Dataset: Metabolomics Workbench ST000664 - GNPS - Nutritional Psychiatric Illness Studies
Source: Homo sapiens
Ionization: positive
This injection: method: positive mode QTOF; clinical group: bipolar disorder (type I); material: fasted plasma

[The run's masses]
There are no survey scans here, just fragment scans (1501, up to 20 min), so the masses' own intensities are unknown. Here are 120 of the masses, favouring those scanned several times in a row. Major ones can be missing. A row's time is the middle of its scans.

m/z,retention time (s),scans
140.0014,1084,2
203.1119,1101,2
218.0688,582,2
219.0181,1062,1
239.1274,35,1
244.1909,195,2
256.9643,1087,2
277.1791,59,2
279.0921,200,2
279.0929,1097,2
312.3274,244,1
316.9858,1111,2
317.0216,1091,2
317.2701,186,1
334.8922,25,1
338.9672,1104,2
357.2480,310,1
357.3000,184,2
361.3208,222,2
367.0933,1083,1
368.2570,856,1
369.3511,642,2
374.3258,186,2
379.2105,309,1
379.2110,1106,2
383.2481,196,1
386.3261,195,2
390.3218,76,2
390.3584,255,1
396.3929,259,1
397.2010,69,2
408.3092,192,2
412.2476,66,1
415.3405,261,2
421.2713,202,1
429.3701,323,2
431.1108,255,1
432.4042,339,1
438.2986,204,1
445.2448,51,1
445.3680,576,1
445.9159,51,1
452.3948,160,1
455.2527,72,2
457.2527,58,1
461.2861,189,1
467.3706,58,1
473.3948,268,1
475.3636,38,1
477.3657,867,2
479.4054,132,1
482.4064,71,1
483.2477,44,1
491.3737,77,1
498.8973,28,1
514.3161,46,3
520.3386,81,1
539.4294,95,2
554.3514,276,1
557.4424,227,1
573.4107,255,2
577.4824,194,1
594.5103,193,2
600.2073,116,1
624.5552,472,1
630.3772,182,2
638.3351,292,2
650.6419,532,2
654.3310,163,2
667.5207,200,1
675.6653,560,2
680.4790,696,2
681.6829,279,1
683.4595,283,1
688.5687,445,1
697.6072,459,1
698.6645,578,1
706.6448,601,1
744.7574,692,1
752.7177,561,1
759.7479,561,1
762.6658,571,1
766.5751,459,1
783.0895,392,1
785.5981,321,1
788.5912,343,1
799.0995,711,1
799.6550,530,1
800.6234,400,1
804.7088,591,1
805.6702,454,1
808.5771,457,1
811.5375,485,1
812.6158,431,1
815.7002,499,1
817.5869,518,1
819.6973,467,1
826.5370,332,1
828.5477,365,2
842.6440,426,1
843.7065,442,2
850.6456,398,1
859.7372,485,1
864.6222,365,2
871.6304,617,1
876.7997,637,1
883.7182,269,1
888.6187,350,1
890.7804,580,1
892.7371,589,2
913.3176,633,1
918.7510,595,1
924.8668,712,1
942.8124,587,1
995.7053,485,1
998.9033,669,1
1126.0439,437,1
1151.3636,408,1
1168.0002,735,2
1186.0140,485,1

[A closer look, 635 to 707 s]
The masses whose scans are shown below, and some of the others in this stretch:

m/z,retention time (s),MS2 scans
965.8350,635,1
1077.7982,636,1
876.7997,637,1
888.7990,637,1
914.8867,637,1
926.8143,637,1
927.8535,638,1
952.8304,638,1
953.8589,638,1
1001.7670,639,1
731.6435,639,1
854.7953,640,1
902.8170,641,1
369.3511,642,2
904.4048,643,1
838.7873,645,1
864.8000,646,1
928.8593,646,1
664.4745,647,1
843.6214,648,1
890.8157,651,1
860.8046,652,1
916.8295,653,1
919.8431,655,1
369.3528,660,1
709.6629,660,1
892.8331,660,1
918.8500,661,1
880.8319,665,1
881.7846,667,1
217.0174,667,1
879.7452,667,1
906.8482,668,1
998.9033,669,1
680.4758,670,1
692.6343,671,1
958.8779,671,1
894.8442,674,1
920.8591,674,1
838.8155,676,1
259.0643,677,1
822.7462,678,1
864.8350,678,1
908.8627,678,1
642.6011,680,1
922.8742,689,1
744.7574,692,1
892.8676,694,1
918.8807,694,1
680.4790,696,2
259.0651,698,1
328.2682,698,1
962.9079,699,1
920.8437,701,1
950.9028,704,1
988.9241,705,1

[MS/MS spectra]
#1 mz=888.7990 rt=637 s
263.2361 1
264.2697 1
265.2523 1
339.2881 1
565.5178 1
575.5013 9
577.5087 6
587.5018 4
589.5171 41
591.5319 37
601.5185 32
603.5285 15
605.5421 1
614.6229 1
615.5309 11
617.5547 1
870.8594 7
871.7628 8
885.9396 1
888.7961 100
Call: Lipid: TG 53:3 (C56H102O6, [M+NH4]+). Only the total of carbons and double bonds is known.
Peak assignments:
575.5013: C37H67O4+
577.5087: C36H67NO4+•
587.5018: C38H67O4+
589.5171: C38H69O4+
591.5319: C38H71O4+
601.5185: C39H69O4+
888.7961: C56H106NO6+ (precursor)

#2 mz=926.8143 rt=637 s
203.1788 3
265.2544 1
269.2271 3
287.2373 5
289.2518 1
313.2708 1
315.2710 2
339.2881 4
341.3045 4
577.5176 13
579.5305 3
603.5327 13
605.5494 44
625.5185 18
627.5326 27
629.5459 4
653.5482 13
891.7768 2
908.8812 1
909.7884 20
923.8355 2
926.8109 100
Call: [M+NH4]+ of TG 56:5, C59H104O6 (rule-based lipid annotation). Only the total of carbons and double bonds is known.
Peak assignments:
203.1788: C15H23+
269.2271: C20H29+
287.2373: C20H31O+
339.2881: C21H39O3+
341.3045: C21H41O3+
577.5176: C37H69O4+
603.5327: C39H71O4+
605.5494: C39H73O4+
625.5185: C41H69O4+
627.5326: C41H71O4+
653.5482: C43H73O4+
891.7768: C59H103O5+ (loss of H2O + NH3)
909.7884: C59H105O6+ (loss of NH3)
926.8109: C59H108NO6+ (precursor)

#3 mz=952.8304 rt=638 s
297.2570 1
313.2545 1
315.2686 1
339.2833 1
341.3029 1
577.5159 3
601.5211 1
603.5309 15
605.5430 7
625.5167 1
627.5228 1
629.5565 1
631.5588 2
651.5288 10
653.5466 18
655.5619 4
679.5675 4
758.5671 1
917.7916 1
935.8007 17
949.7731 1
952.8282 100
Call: Formula only (level 4): ion C61H110NO6+; adduct uncertain.
Peak assignments:
313.2545: C22H33O+
315.2686: C22H35O+
625.5167: C41H69O4+
679.5675: C45H75O4+
917.7916: C61H105O5+ (loss of H2O + NH3)
952.8282: C61H110NO6+ (precursor)

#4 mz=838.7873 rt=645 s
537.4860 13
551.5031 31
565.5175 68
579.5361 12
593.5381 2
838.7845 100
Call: Lipid: TG 49:0 (C52H100O6, [M+NH4]+). Sum composition; the individual chains are not resolved.
Peak assignments:
537.4860: C34H65O4+
551.5031: C35H67O4+
565.5175: C36H69O4+
579.5361: C37H71O4+
838.7845: C52H104NO6+ (precursor)

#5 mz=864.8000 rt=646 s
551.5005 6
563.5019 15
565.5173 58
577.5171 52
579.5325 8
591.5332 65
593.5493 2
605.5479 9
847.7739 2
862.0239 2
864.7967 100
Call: [M+NH4]+ of TG 51:1, C54H102O6 (rule-based lipid annotation).
Peak assignments:
563.5019: C36H67O4+
565.5173: C36H69O4+
577.5171: C37H69O4+
579.5325: C37H71O4+
591.5332: C38H71O4+
605.5479: C39H73O4+
864.7967: C54H106NO6+ (precursor)

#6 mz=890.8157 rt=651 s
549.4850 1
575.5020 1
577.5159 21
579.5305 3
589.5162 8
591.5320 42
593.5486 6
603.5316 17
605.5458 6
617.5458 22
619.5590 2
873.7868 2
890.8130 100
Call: [M+NH4]+ of TG 53:2, C56H104O6 (rule-based lipid annotation). Only the total of carbons and double bonds is known.
Peak assignments:
589.5162: C38H69O4+
591.5320: C38H71O4+
593.5486: C38H73O4+
890.8130: C56H108NO6+ (precursor)

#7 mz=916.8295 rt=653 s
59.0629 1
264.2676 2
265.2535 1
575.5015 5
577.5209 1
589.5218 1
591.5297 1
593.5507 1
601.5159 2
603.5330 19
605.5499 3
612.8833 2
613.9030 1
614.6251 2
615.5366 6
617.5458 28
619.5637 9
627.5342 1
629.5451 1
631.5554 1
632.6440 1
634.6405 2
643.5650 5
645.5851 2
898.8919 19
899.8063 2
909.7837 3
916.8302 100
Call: Lipid: TG 55:3 (C58H106O6, [M+NH4]+).
Peak assignments:
264.2676: C18H34N+
575.5015: C37H67O4+
577.5209: C37H69O4+
593.5507: C38H73O4+
603.5330: C39H71O4+
605.5499: C39H73O4+
614.6251: C42H80NO+
615.5366: C40H71O4+
619.5637: C40H75O4+
643.5650: C42H75O4+
645.5851: C42H77O4+
899.8063: C58H107O6+ (loss of NH3)
916.8302: C58H110NO6+ (precursor)

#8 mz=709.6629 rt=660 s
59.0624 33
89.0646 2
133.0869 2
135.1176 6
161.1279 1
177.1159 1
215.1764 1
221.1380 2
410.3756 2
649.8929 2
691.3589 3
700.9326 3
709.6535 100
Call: Fragments with one fitting formula: 135.1176 C10H15+, 133.0869 C6H13O3+.

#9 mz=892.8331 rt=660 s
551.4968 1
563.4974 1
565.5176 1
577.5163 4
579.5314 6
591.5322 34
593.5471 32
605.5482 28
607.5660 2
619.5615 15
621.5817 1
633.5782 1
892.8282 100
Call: [M+NH4]+ of TG 53:1, C56H106O6 (rule-based lipid annotation). Sum composition; the individual chains are not resolved.
Peak assignments:
577.5163: C37H69O4+
591.5322: C38H71O4+
605.5482: C39H73O4+
607.5660: C39H75O4+
621.5817: C40H77O4+
892.8282: C56H110NO6+ (precursor)

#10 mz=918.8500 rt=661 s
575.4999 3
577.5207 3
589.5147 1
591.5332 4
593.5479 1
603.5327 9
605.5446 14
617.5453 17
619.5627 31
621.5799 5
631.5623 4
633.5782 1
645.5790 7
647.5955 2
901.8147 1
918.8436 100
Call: Level 3: TG 55:2 | C58H108O6 | [M+NH4]+. Sum composition; the individual chains are not resolved.
Peak assignments:
577.5207: C37H69O4+
591.5332: C38H71O4+
603.5327: C39H71O4+
621.5799: C40H77O4+
645.5790: C42H77O4+
647.5955: C42H79O4+
918.8436: C58H112NO6+ (precursor)

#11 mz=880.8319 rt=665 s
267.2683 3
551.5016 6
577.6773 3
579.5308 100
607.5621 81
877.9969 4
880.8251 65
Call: Level 3: TG 52:0 | C55H106O6 | [M+NH4]+.
Peak assignments:
551.5016: C35H67O4+
880.8251: C55H110NO6+ (precursor)

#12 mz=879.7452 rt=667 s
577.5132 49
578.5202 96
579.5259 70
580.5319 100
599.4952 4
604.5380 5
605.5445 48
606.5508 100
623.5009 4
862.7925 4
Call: Best ion formula, uncertain: C55H100NaO6+. Another ion of the same compound would help confirm this.

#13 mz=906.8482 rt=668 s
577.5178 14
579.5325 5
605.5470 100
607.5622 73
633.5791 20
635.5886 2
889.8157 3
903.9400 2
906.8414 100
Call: [M+NH4]+ of TG 54:1, C57H108O6 (rule-based lipid annotation). Sum composition; the individual chains are not resolved.
Peak assignments:
577.5178: C37H69O4+
579.5325: C37H71O4+
633.5791: C41H77O4+
906.8414: C57H112NO6+ (precursor)

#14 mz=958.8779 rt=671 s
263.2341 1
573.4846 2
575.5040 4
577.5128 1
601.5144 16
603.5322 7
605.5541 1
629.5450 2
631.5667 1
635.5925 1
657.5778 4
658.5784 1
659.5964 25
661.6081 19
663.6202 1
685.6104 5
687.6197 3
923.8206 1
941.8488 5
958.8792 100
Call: triacylglycerol; TG 58:3; C61H112O6; [M+NH4]+. Only the total of carbons and double bonds is known.
Peak assignments:
575.5040: C37H67O4+
603.5322: C39H71O4+
631.5667: C41H75O4+
659.5964: C43H79O4+
685.6104: C45H81O4+
687.6197: C44H81NO4+•
941.8488: C61H113O6+ (loss of NH3)
958.8792: C61H116NO6+ (precursor)

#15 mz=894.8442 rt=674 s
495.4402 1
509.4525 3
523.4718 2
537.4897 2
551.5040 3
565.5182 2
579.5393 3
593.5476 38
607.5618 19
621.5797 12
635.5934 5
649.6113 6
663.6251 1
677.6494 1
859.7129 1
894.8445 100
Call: Lipid: TG 53:0 (C56H108O6, [M+NH4]+).
Peak assignments:
523.4718: C33H63O4+
537.4897: C34H65O4+
551.5040: C35H67O4+
565.5182: C36H69O4+
579.5393: C37H71O4+
593.5476: C38H73O4+
621.5797: C40H77O4+
649.6113: C42H81O4+
894.8445: C56H112NO6+ (precursor)

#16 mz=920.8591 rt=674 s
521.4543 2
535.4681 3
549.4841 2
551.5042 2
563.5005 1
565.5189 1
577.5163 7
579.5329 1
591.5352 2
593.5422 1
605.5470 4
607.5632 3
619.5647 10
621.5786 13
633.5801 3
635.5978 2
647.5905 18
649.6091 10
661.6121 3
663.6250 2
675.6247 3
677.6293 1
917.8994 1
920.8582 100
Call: Lipid: TG 55:1 (C58H110O6, [M+NH4]+).
Peak assignments:
521.4543: C33H61O4+
551.5042: C35H67O4+
577.5163: C37H69O4+
579.5329: C37H71O4+
591.5352: C38H71O4+
607.5632: C39H75O4+
619.5647: C40H75O4+
621.5786: C40H77O4+
633.5801: C41H77O4+
635.5978: C41H79O4+
661.6121: C43H81O4+
920.8582: C58H114NO6+ (precursor)

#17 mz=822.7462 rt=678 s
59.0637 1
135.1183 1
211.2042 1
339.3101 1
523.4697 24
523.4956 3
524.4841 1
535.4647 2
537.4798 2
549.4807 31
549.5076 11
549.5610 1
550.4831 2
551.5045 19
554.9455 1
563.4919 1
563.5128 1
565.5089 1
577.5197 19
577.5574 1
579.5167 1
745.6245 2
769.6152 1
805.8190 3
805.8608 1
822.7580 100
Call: The ion is C51H100NO6+. (p = 1.00). Class: Glycerolipids.
Peak assignments:
523.4697: C33H63O4+
549.5610: C37H73O2+
551.5045: C35H67O4+
577.5197: C37H69O4+
822.7580: C51H100NO6+ (precursor)

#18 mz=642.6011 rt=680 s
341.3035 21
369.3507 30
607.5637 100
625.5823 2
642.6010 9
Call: Level 3: DG 18:0_18:0 | C39H76O5 | [M+NH4]+.
Peak assignments:
341.3035: C21H41O3+
607.5637: C39H75O4+ (loss of H2O + NH3)
642.6010: C39H80NO5+ (precursor)

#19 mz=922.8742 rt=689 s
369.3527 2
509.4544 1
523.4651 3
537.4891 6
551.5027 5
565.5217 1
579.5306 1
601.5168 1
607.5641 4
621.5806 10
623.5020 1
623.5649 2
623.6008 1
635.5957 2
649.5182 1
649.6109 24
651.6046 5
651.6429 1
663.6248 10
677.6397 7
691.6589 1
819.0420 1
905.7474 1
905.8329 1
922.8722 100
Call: [M+NH4]+ of TG 55:0, C58H112O6 (rule-based lipid annotation). Only the total of carbons and double bonds is known.
Peak assignments:
369.3527: C27H45+
509.4544: C32H61O4+
537.4891: C34H65O4+
551.5027: C35H67O4+
565.5217: C36H69O4+
607.5641: C39H75O4+
621.5806: C40H77O4+
623.5649: C39H75O5+
635.5957: C41H79O4+
649.6109: C42H81O4+
691.6589: C45H87O4+
922.8722: C58H116NO6+ (precursor)

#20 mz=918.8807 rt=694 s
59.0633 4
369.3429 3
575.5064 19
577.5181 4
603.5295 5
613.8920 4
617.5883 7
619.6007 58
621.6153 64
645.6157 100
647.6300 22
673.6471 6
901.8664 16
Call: Best ion formula, uncertain: C59H116NO5+.
Peak assignments:
577.5181: C37H69O4+
617.5883: C41H77O3+
619.6007: C41H79O3+
621.6153: C41H81O3+
645.6157: C43H81O3+
673.6471: C45H85O3+

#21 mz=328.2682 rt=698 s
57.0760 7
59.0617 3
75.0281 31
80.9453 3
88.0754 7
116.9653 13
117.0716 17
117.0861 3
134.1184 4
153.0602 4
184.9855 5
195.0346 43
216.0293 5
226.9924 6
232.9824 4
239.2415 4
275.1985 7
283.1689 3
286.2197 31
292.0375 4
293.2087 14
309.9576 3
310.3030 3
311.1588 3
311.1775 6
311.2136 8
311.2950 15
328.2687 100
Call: Fragments with one fitting formula: 88.0754 C4H10NO+.

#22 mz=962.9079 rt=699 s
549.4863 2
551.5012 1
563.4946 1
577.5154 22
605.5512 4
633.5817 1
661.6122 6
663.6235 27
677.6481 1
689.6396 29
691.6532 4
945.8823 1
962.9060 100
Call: Level 3: TG 58:1 | C61H116O6 | [M+NH4]+.
Peak assignments:
549.4863: C35H65O4+
605.5512: C39H73O4+
661.6122: C43H81O4+
962.9060: C61H120NO6+ (precursor)

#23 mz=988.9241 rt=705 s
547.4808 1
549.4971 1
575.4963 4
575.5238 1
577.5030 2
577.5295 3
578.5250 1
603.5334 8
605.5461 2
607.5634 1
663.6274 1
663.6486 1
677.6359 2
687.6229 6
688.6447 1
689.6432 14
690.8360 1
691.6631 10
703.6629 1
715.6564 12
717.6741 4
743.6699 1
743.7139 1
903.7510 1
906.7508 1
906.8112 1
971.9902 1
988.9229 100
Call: Level 3: TG 60:2 | C63H118O6 | [M+NH4]+.
Peak assignments:
575.5238: C34H71O6+
603.5334: C39H71O4+
607.5634: C39H75O4+
663.6274: C43H83O4+
688.6447: C41H86NO6+
689.6432: C45H85O4+
691.6631: C45H87O4+
703.6629: C46H87O4+
715.6564: C47H87O4+
717.6741: C47H89O4+
743.7139: C46H95O6+
988.9229: C63H122NO6+ (precursor)

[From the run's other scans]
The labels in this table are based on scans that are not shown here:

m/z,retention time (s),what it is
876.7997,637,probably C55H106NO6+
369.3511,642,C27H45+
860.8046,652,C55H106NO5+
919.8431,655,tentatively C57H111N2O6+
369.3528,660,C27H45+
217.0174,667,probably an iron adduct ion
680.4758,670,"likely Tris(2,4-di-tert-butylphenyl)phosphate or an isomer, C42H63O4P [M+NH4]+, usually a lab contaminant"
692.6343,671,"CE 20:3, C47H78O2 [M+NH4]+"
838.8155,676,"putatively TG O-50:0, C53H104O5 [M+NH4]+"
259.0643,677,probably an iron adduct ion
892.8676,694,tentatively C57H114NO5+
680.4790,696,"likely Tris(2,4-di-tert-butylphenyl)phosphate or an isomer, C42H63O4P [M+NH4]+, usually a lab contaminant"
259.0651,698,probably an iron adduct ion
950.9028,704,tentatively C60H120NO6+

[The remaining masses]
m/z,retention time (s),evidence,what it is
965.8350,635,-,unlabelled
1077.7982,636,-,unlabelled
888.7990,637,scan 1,"TG 53:3, C56H102O6 [M+NH4]+"
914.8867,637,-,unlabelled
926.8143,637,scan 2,"TG 56:5, C59H104O6 [M+NH4]+"
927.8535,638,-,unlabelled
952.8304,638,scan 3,C61H110NO6+
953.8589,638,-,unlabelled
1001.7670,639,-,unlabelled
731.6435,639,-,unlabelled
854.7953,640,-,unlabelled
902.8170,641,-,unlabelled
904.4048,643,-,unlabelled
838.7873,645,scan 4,"TG 49:0, C52H100O6 [M+NH4]+"
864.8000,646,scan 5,"TG 51:1, C54H102O6 [M+NH4]+"
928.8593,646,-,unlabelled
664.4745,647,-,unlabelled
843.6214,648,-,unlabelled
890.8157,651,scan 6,"TG 53:2, C56H104O6 [M+NH4]+"
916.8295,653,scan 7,"TG 55:3, C58H106O6 [M+NH4]+"
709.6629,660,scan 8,unlabelled
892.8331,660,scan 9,"TG 53:1, C56H106O6 [M+NH4]+"
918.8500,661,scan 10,"TG 55:2, C58H108O6 [M+NH4]+"
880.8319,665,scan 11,"TG 52:0, C55H106O6 [M+NH4]+"
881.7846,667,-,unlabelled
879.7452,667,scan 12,tentatively C55H100NaO6+
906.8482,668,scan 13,"TG 54:1, C57H108O6 [M+NH4]+"
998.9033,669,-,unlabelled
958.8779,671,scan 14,"TG 58:3, C61H112O6 [M+NH4]+"
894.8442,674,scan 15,"TG 53:0, C56H108O6 [M+NH4]+"
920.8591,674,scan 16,"TG 55:1, C58H110O6 [M+NH4]+"
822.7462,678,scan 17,C51H100NO6+
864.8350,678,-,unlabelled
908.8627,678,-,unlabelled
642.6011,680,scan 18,"DG 18:0_18:0, C39H76O5 [M+NH4]+"
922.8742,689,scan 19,"TG 55:0, C58H112O6 [M+NH4]+"
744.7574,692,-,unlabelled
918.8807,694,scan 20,tentatively C59H116NO5+
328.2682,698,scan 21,unlabelled
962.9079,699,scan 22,"TG 58:1, C61H116O6 [M+NH4]+"
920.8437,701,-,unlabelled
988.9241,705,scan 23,"TG 60:2, C63H118O6 [M+NH4]+"